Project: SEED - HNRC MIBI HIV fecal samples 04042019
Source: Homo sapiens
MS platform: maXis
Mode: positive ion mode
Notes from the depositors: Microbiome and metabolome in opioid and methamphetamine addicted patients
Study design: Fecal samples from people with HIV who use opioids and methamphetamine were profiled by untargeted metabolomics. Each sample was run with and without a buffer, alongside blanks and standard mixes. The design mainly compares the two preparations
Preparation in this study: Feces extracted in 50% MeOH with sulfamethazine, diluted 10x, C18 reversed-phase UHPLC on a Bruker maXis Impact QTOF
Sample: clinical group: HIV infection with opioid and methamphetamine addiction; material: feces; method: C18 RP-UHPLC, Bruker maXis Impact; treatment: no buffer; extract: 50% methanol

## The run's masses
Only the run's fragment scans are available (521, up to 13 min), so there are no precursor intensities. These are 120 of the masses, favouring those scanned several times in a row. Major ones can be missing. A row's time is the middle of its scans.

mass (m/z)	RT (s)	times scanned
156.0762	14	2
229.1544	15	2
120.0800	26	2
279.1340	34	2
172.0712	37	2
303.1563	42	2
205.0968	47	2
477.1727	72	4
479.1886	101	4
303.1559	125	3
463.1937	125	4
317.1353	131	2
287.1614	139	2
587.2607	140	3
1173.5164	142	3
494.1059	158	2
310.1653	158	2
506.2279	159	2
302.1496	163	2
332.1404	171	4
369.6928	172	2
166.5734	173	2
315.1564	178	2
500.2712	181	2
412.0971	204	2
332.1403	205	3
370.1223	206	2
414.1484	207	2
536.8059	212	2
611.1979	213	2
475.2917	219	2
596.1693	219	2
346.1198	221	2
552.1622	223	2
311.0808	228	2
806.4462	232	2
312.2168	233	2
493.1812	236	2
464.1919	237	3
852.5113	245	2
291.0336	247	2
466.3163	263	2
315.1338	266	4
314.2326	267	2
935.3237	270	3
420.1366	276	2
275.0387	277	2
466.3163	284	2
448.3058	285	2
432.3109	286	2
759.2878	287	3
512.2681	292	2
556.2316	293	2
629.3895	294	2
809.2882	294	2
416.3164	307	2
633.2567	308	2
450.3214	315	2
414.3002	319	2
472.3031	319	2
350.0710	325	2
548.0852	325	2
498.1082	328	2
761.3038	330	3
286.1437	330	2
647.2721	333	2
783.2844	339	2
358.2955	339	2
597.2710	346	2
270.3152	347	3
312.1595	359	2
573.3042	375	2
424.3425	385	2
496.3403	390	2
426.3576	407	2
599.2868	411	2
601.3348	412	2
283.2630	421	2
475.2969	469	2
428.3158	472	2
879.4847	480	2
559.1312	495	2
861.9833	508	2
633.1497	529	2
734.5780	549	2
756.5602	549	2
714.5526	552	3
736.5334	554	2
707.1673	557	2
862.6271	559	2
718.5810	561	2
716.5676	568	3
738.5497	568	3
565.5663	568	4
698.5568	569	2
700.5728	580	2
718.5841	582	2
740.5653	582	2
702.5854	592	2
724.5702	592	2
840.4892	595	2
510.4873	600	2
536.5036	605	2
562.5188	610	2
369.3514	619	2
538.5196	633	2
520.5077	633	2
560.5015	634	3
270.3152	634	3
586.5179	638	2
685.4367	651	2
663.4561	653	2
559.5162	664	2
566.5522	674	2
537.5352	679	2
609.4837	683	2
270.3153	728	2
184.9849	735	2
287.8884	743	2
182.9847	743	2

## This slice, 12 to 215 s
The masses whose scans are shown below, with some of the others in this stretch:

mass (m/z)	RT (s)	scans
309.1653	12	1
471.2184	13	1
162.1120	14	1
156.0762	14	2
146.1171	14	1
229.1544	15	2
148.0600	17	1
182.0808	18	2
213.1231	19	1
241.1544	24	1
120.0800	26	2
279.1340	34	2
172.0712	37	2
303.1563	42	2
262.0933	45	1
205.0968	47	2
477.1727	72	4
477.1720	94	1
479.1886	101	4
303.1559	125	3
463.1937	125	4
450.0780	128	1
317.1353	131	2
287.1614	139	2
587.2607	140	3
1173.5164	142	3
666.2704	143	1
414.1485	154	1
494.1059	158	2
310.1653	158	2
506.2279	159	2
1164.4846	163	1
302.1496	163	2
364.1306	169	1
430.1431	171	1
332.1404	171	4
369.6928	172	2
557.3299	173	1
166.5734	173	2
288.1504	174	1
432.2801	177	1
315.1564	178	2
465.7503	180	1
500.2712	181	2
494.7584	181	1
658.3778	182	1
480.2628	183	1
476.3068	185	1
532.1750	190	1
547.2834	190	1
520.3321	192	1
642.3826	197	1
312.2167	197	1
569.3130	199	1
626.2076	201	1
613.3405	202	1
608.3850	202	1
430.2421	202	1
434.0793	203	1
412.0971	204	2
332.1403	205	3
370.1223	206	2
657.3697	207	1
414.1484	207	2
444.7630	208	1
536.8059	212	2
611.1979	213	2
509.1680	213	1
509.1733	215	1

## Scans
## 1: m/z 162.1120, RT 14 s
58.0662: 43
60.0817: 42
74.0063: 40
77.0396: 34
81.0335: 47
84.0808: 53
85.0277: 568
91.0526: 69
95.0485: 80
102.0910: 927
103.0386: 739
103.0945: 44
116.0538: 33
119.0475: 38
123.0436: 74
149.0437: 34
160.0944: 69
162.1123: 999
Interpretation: The ion is C7H16NO3+. Estimated probability 1.00.
Peaks: m/z 162.1123 precursor; m/z 103.0386 C4H7O3+; m/z 102.0910 C5H12NO+; m/z 95.0485 C6H7O+; m/z 85.0277 C4H5O2+; m/z 84.0808 C5H10N+; m/z 81.0335 C5H5O+

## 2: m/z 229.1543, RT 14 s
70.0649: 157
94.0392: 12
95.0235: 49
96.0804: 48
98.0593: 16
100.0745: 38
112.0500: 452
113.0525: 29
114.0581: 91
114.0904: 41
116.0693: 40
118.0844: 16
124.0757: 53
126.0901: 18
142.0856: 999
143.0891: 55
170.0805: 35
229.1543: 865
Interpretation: The ion is C11H21N2O3+. Estimated probability 0.91.
Peaks: m/z 229.1543 precursor; m/z 142.0856 C7H12NO2+; m/z 124.0757 C7H10NO+; m/z 116.0693 C5H10NO2+; m/z 114.0904 C6H12NO+; m/z 96.0804 C6H10N+; m/z 95.0235 C4H3N2O+; m/z 70.0649 C4H8N+
Candidates, with the chance of each: Tmap, CC(C(=O)N1CCCC1C(=O)[O-])[N+](C)(C)C as [M]+ (43%); C[N+](C)(C)CCC(=O)N1CCCC1C(=O)O as [M]+ (in silico) (5%); none of these (52%)

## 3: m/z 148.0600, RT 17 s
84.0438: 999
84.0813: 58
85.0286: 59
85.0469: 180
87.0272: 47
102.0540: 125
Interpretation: glutamic acid, NC(CCC(=O)O)C(=O)O; C5H9NO4, [M+H]+. No standard was run. Estimated probability 0.97. Class: Carboxylic acids and derivatives.
Peaks: m/z 102.0540 C4H8NO2+; m/z 85.0286 C4H5O2+; m/z 84.0438 C4H6NO+
Candidates for C5H9NO4 [M+H]+, with the chance of each: glutamic acid, NC(CCC(=O)O)C(=O)O (97%); none of these (3%)

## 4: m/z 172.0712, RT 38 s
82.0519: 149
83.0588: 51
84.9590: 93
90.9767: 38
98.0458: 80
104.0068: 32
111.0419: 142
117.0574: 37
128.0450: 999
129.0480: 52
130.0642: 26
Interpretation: Metronidazole, Cc1ncc([N+](=O)[O-])n1CCO; C6H9N3O3, [M+H]+. No standard was run. Estimated probability 0.92. Class: Azoles.
Peaks: m/z 128.0450 C4H6N3O2+; m/z 111.0419 C4H5N3O+•
Candidates for C6H9N3O3 [M+H]+, with the chance of each: Metronidazole, Cc1ncc([N+](=O)[O-])n1CCO (92%); none of these (8%)

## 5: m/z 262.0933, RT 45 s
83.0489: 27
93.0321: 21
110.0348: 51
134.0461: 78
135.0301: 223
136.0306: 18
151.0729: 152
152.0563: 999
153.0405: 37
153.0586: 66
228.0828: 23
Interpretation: C11H12N5O3+; most likely C11H11N5O3 as [M+H]+. No structure assigned. Estimated probability 0.74.
Peaks: m/z 152.0563 C5H6N5O+; m/z 151.0729 C7H9N3O+•; m/z 135.0301 C5H3N4O+; m/z 134.0461 C5H4N5+; m/z 110.0348 C4H4N3O+

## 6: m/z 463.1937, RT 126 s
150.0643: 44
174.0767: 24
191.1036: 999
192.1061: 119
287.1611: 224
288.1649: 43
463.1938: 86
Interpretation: Tentatively abacavir 5'-glucuronide, Nc1nc(NC2CC2)c2ncn(C3C=CC(COC4OC(C(=O)O)C(O)C(O)C4O)C3)c2n1 or a related isomer (C20H26N6O7, [M+H]+). Estimated probability 0.70. Class: Purine nucleosides.
Peaks: m/z 463.1938 precursor; m/z 287.1611 C14H19N6O+; m/z 191.1036 C8H11N6+

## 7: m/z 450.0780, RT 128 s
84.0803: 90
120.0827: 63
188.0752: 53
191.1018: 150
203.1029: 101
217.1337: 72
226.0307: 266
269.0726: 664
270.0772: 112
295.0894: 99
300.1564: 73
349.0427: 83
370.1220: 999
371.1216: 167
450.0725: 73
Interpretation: C19H20N3O6S2+; most likely C19H19N3O6S2 as [M+H]+. No structure assigned. Estimated probability 0.90. Class: Benzothiazepines.
Peaks: m/z 450.0725 precursor; m/z 371.1216 C19H19N2O6+; m/z 370.1220 C19H20N3O3S+; m/z 295.0894 C17H15N2OS+; m/z 269.0726 C15H13N2OS+; m/z 217.1337 C13H17N2O+; m/z 84.0803 C5H10N+

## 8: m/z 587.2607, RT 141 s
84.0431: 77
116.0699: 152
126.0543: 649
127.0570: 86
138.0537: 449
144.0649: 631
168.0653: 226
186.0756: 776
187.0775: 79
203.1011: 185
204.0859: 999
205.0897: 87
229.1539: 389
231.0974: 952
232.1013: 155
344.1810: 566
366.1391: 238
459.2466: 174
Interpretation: Low-mass fragments fit 168.0653 C8H10NO3+, 144.0649 C6H10NO3+, 116.0699 C5H10NO2+.

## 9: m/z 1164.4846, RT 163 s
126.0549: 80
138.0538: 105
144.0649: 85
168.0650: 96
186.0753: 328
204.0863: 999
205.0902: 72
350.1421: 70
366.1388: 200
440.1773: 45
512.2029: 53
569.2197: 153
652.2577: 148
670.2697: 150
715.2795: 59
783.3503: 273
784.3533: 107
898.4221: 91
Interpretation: Low-mass fragments fit 168.0650 C8H10NO3+, 144.0649 C6H10NO3+, 126.0549 C6H8NO2+.

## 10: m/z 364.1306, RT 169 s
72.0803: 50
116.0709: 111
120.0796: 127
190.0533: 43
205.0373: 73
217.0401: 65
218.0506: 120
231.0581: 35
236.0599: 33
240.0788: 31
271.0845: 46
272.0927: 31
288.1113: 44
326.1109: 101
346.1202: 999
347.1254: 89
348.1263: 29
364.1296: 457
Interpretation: C17H19FN3O5+; most likely C17H18FN3O5 as [M+H]+. No structure assigned.

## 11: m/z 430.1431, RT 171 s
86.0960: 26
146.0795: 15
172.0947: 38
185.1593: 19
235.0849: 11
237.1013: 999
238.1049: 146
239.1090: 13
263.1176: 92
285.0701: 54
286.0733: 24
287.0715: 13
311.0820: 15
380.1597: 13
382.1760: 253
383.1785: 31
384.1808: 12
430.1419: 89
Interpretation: C21H24N3O5S+; most likely C21H23N3O5S as [M+H]+. No structure assigned. Estimated probability 0.97. Class: Benzothiazepines.
Peaks: m/z 430.1419 precursor; m/z 382.1760 C21H24N3O4+; m/z 237.1013 C15H13N2O+
Candidates for C21H23N3O5S [M+H]+, with the chance of each: O=C(O)COCCN1CCN(C2=Nc3ccc(O)cc3S(=O)c3ccccc32)CC1 (in silico) (20%); none of these (80%)

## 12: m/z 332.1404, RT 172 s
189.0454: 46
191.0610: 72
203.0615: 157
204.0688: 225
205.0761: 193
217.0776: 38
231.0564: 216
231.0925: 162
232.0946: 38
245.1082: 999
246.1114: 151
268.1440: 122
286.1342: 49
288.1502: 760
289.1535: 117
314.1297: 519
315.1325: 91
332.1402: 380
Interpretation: The ion is C17H19FN3O3+. Estimated probability 1.00. Class: Quinolines and derivatives.
Peaks: m/z 332.1402 precursor; m/z 314.1297 C17H17FN3O2+; m/z 288.1502 C16H19FN3O+; m/z 286.1342 C16H17FN3O+; m/z 245.1082 C14H14FN2O+; m/z 231.0925 C13H12FN2O+; m/z 231.0564 C12H8FN2O2+; m/z 204.0688 C11H9FN2O+•; m/z 203.0615 C11H8FN2O+; m/z 191.0610 C10H8FN2O+; m/z 189.0454 C10H6FN2O+

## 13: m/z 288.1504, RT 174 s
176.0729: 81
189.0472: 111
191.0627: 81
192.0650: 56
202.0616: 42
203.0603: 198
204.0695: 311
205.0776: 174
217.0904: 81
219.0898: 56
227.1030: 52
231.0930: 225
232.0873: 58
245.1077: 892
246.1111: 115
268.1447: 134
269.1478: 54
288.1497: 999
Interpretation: The ion is C16H19FN3O+. Possibly formed in the source. Estimated probability 0.98.
Peaks: m/z 288.1497 precursor; m/z 268.1447 C16H18N3O+; m/z 245.1077 C14H14FN2O+; m/z 232.0873 C12H11FN3O+; m/z 231.0930 C13H12FN2O+; m/z 204.0695 C11H9FN2O+•; m/z 203.0603 C11H8FN2O+

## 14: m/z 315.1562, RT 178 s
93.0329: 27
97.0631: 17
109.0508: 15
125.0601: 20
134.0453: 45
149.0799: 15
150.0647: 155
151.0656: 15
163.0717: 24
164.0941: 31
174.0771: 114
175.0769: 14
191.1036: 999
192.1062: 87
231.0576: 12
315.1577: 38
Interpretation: C15H19N6O2+; most likely C15H18N6O2 as [M+H]+. No structure assigned. Estimated probability 0.93.
Peaks: m/z 315.1577 precursor; m/z 191.1036 C8H11N6+; m/z 174.0771 C8H8N5+; m/z 134.0453 C5H4N5+
Candidates for C15H18N6O2 [M+H]+, with the chance of each: COC(=O)C1C=CC(n2cnc3c(NC4CC4)nc(N)nc32)C1 (in silico) (17%); none of these (83%)

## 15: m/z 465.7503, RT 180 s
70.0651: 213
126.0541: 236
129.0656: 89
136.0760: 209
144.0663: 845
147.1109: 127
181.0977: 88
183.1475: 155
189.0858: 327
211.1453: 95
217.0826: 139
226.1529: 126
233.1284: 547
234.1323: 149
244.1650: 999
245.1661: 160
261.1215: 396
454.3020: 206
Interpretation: Low-mass fragments fit 129.0656 C5H9N2O2+, 70.0651 C4H8N+. Commonly read as 70.0651 (proline immonium), though other structures fit.

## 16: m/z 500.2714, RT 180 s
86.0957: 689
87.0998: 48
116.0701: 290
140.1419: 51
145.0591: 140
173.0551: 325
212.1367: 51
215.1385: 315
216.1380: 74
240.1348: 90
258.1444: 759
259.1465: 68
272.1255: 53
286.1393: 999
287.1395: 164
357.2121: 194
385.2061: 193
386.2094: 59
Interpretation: C22H38N5O8+; most likely C22H37N5O8 as [M+H]+. No structure assigned. Estimated probability 0.97. Class: Polypeptides.
Peaks: m/z 385.2061 C17H29N4O6+; m/z 357.2121 C16H29N4O5+; m/z 286.1393 C12H20N3O5+; m/z 258.1444 C11H20N3O4+; m/z 216.1380 C14H18NO+; m/z 215.1385 C10H19N2O3+; m/z 173.0551 C6H9N2O4+; m/z 140.1419 C9H18N+; m/z 116.0701 C5H10NO2+; m/z 86.0957 C5H12N+
Candidates for C22H37N5O8 [M+H]+, with the chance of each: CCC(C)C(NC(=O)CNC(=O)C(N)CC(=O)O)C(=O)NC(C(=O)N1CCCC1C(=O)O)C(C)C (in silico) (12%); none of these (88%)

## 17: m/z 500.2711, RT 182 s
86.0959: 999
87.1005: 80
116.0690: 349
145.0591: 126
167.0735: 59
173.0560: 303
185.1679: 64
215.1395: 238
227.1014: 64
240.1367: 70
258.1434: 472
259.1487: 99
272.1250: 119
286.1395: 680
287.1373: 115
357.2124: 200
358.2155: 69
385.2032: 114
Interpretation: C22H38N5O8+; most likely C22H37N5O8 as [M+H]+. No structure assigned. Estimated probability 0.97. Class: Polypeptides.
Peaks: m/z 357.2124 C16H29N4O5+; m/z 286.1395 C12H20N3O5+; m/z 258.1434 C11H20N3O4+; m/z 240.1367 C16H18NO+; m/z 227.1014 C10H15N2O4+; m/z 173.0560 C6H9N2O4+; m/z 86.0959 C5H12N+
Candidates for C22H37N5O8 [M+H]+, with the chance of each: CCC(C)C(NC(=O)CNC(=O)C(N)CC(=O)O)C(=O)NC(C(=O)N1CCCC1C(=O)O)C(C)C (in silico) (12%); none of these (88%)

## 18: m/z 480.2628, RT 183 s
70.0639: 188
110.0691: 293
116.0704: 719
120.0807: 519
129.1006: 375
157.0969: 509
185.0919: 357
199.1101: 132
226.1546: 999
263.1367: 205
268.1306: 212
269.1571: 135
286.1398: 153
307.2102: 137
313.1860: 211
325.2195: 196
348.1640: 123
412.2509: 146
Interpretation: Low-mass fragments fit 120.0807 C8H10N+, 116.0704 C5H10NO2+. Commonly read as 120.0807 (phenylalanine immonium), though other structures fit.

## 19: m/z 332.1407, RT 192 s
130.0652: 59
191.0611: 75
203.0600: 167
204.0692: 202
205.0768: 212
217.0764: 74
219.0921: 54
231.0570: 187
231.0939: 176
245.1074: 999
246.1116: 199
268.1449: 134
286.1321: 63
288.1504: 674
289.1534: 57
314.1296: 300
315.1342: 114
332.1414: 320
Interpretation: C17H19FN3O3+; most likely C17H18FN3O3 as [M+H]+. No structure assigned. Estimated probability 0.95. Class: Quinolines and derivatives.
Peaks: m/z 332.1414 precursor; m/z 314.1296 C17H17FN3O2+; m/z 288.1504 C16H19FN3O+; m/z 219.0921 C12H12FN2O+; m/z 217.0764 C12H10FN2O+; m/z 205.0768 C11H10FN2O+; m/z 204.0692 C11H9FN2O+•; m/z 191.0611 C10H8FN2O+

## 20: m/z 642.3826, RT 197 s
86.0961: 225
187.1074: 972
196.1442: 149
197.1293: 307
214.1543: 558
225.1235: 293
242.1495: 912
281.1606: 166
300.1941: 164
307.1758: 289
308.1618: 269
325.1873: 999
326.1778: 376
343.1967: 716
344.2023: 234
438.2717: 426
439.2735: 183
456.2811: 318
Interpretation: C29H52N7O9+; most likely C29H51N7O9 as [M+H]+. No structure assigned. Estimated probability 0.95.
Peaks: m/z 456.2811 C21H38N5O6+; m/z 438.2717 C26H36N3O3+; m/z 326.1778 C9H24N7O6+; m/z 307.1758 C15H23N4O3+; m/z 300.1941 C19H26NO2+; m/z 281.1606 C13H21N4O3+; m/z 242.1495 C11H20N3O3+; m/z 225.1235 C11H17N2O3+; m/z 214.1543 C10H20N3O2+; m/z 196.1442 C10H18N3O+; m/z 187.1074 C8H15N2O3+; m/z 86.0961 C5H12N+

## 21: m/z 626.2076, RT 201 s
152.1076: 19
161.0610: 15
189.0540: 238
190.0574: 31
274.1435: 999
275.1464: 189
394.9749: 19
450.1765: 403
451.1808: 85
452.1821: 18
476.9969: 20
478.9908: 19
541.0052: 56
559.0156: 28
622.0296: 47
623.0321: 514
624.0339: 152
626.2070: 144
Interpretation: C28H36NO15+; most likely C28H35NO15 as [M+H]+. No structure assigned.

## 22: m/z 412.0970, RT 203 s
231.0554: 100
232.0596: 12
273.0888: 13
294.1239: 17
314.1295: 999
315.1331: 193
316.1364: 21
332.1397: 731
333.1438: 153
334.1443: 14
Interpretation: [M+H]+ of C17H18FN3O6S, probably sulfociprofloxacin, O=C(O)c1cn(C2CC2)c2cc(N3CCN(S(=O)(=O)O)CC3)c(F)cc2c1=O. Estimated probability 0.77. Class: Quinolines and derivatives.
Peaks: m/z 332.1397 C17H19FN3O3+; m/z 314.1295 C17H17FN3O2+
Candidates for C17H18FN3O6S [M+H]+, with the chance of each: sulfociprofloxacin, O=C(O)c1cn(C2CC2)c2cc(N3CCN(S(=O)(=O)O)CC3)c(F)cc2c1=O (77%); none of these (23%)

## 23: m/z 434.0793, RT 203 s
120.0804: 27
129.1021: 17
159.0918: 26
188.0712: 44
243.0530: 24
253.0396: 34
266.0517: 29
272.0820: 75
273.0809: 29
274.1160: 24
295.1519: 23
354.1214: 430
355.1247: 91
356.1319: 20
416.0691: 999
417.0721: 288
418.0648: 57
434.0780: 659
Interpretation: Comes out with scan 22, and together they fit one molecule, C17H18FN3O6S, as [M+H]+ there and [M+Na]+ here. [M+Na]+ of C17H18FN3O6S, probably sulfociprofloxacin, O=C(O)c1cn(C2CC2)c2cc(N3CCN(S(=O)(=O)O)CC3)c(F)cc2c1=O. This ion alone may not settle the call. Estimated probability 0.72.
Peaks: m/z 434.0780 precursor; m/z 416.0691 C17H16FN3NaO5S+; m/z 354.1214 C17H18FN3NaO3+

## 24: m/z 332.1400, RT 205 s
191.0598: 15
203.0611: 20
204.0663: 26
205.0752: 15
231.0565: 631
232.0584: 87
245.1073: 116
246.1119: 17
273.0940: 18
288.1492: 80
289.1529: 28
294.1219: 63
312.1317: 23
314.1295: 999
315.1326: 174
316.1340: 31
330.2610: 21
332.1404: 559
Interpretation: The ion is C17H19FN3O3+. Estimated probability 1.00. Class: Quinolines and derivatives.
Peaks: m/z 332.1404 precursor; m/z 314.1295 C17H17FN3O2+; m/z 294.1219 C17H16N3O2+; m/z 288.1492 C16H19FN3O+; m/z 231.0565 C12H8FN2O2+

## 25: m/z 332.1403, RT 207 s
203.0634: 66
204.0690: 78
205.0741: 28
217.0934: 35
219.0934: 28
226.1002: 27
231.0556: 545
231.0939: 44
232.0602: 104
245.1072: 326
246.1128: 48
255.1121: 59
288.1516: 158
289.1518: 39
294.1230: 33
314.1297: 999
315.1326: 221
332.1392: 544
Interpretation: C17H19FN3O3+; most likely C17H18FN3O3 as [M+H]+. No structure assigned. Estimated probability 0.98. Class: Quinolines and derivatives.
Peaks: m/z 332.1392 precursor; m/z 314.1297 C17H17FN3O2+; m/z 231.0556 C12H8FN2O2+

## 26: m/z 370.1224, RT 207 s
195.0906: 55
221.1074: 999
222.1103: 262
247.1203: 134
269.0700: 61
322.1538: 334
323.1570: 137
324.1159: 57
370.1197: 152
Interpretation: C19H20N3O3S+; most likely C19H19N3O3S as [M+H]+. No structure assigned. Estimated probability 0.96. Class: Benzothiazepines.
Peaks: m/z 370.1197 precursor; m/z 324.1159 C18H18N3OS+; m/z 322.1538 C19H20N3O2+; m/z 247.1203 C14H17NO3+•; m/z 221.1074 C15H13N2+; m/z 195.0906 C13H11N2+
Candidates for C19H19N3O3S [M+H]+, with the chance of each: O=C(O)CN1CCN(C2=Nc3ccccc3S(=O)c3ccccc32)CC1 (in silico) (22%); none of these (78%)

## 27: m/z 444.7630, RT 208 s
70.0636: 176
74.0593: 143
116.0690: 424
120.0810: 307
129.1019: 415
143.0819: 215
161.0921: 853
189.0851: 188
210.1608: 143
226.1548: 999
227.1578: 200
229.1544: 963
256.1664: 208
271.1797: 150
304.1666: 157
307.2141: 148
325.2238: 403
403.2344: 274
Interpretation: Low-mass fragments fit 129.1019 C6H13N2O+, 120.0810 C8H10N+, 74.0593 C3H8NO+. Commonly read as 120.0810 (phenylalanine immonium), though other structures fit.

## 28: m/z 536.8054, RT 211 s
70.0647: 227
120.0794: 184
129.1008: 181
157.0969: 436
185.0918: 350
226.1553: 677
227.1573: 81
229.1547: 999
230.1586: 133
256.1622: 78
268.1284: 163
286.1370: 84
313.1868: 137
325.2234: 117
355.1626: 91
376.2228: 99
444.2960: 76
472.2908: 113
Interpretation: Low-mass fragments fit 157.0969 C7H13N2O2+, 70.0647 C4H8N+. Commonly read as 70.0647 (proline immonium), though other structures fit.

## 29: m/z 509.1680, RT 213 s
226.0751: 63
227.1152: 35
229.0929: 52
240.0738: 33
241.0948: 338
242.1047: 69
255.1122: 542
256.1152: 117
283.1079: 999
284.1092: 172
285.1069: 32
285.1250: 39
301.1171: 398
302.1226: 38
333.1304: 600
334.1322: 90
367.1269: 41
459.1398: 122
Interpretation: Formula candidates: C23H30N2O9P+ 0.13.

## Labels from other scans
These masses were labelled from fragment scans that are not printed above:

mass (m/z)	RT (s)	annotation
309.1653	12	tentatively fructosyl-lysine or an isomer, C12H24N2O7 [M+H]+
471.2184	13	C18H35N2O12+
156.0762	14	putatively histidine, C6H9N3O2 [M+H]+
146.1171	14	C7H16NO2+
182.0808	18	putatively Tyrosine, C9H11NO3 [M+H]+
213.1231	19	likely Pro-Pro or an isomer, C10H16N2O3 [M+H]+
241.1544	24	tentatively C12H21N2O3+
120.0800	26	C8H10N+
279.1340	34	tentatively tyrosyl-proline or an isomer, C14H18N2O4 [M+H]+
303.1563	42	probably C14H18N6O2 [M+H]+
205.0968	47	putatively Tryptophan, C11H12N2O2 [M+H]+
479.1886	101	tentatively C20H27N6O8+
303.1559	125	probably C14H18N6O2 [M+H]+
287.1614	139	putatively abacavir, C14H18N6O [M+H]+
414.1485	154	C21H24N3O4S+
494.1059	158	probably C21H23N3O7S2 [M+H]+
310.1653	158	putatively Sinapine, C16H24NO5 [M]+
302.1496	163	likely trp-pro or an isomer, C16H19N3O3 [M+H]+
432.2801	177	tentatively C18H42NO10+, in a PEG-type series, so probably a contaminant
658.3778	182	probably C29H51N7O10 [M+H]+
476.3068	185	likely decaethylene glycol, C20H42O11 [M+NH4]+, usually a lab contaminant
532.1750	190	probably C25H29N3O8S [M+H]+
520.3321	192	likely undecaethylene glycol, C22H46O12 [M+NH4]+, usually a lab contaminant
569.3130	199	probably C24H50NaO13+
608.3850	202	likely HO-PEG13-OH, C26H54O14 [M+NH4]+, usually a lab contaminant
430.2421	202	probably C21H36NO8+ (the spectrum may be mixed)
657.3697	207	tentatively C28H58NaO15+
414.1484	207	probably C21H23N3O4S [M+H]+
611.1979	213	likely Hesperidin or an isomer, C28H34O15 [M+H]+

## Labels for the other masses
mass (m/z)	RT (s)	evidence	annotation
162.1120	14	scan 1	C7H16NO3+
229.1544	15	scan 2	C11H21N2O3+
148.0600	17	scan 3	glutamic acid, C5H9NO4 [M+H]+
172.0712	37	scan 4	Metronidazole, C6H9N3O3 [M+H]+
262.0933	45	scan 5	probably C11H11N5O3 [M+H]+
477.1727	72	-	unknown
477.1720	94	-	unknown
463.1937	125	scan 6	tentatively abacavir 5'-glucuronide or an isomer, C20H26N6O7 [M+H]+
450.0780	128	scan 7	probably C19H19N3O6S2 [M+H]+
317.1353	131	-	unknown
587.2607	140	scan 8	unknown
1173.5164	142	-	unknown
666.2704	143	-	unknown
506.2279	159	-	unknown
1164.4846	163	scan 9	unknown
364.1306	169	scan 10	probably C17H18FN3O5 [M+H]+
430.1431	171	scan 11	probably C21H23N3O5S [M+H]+
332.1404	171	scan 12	C17H19FN3O3+
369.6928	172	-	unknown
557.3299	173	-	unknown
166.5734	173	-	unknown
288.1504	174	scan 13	probably C16H19FN3O+
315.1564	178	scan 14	probably C15H18N6O2 [M+H]+
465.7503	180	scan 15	unknown
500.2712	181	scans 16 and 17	probably C22H37N5O8 [M+H]+
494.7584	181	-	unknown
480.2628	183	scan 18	unknown
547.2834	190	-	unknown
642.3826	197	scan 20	probably C29H51N7O9 [M+H]+
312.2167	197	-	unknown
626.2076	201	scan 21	probably C28H35NO15 [M+H]+
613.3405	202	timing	probably [M+Na]+ of the molecule that gives 608.3850 (likely HO-PEG13-OH), usually a lab contaminant
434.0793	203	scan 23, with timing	probably [M+Na]+ of the molecule that gives 412.0971 (likely sulfociprofloxacin)
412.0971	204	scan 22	likely sulfociprofloxacin, C17H18FN3O6S [M+H]+
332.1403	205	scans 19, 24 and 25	probably C17H18FN3O3 [M+H]+
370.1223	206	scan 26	probably C19H19N3O3S [M+H]+
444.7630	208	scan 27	unknown
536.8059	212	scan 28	unknown
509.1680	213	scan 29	unknown
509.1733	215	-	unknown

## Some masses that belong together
- At 202 s, 2 masses probably come from one molecule, likely HO-PEG13-OH (C26H54O14), usually a lab contaminant: 608.3850 [M+NH4]+ and 613.3405 [M+Na]+.
- At 204 s, 2 masses probably come from one molecule, likely sulfociprofloxacin (C17H18FN3O6S): 412.0971 [M+H]+ and 434.0793 [M+Na]+.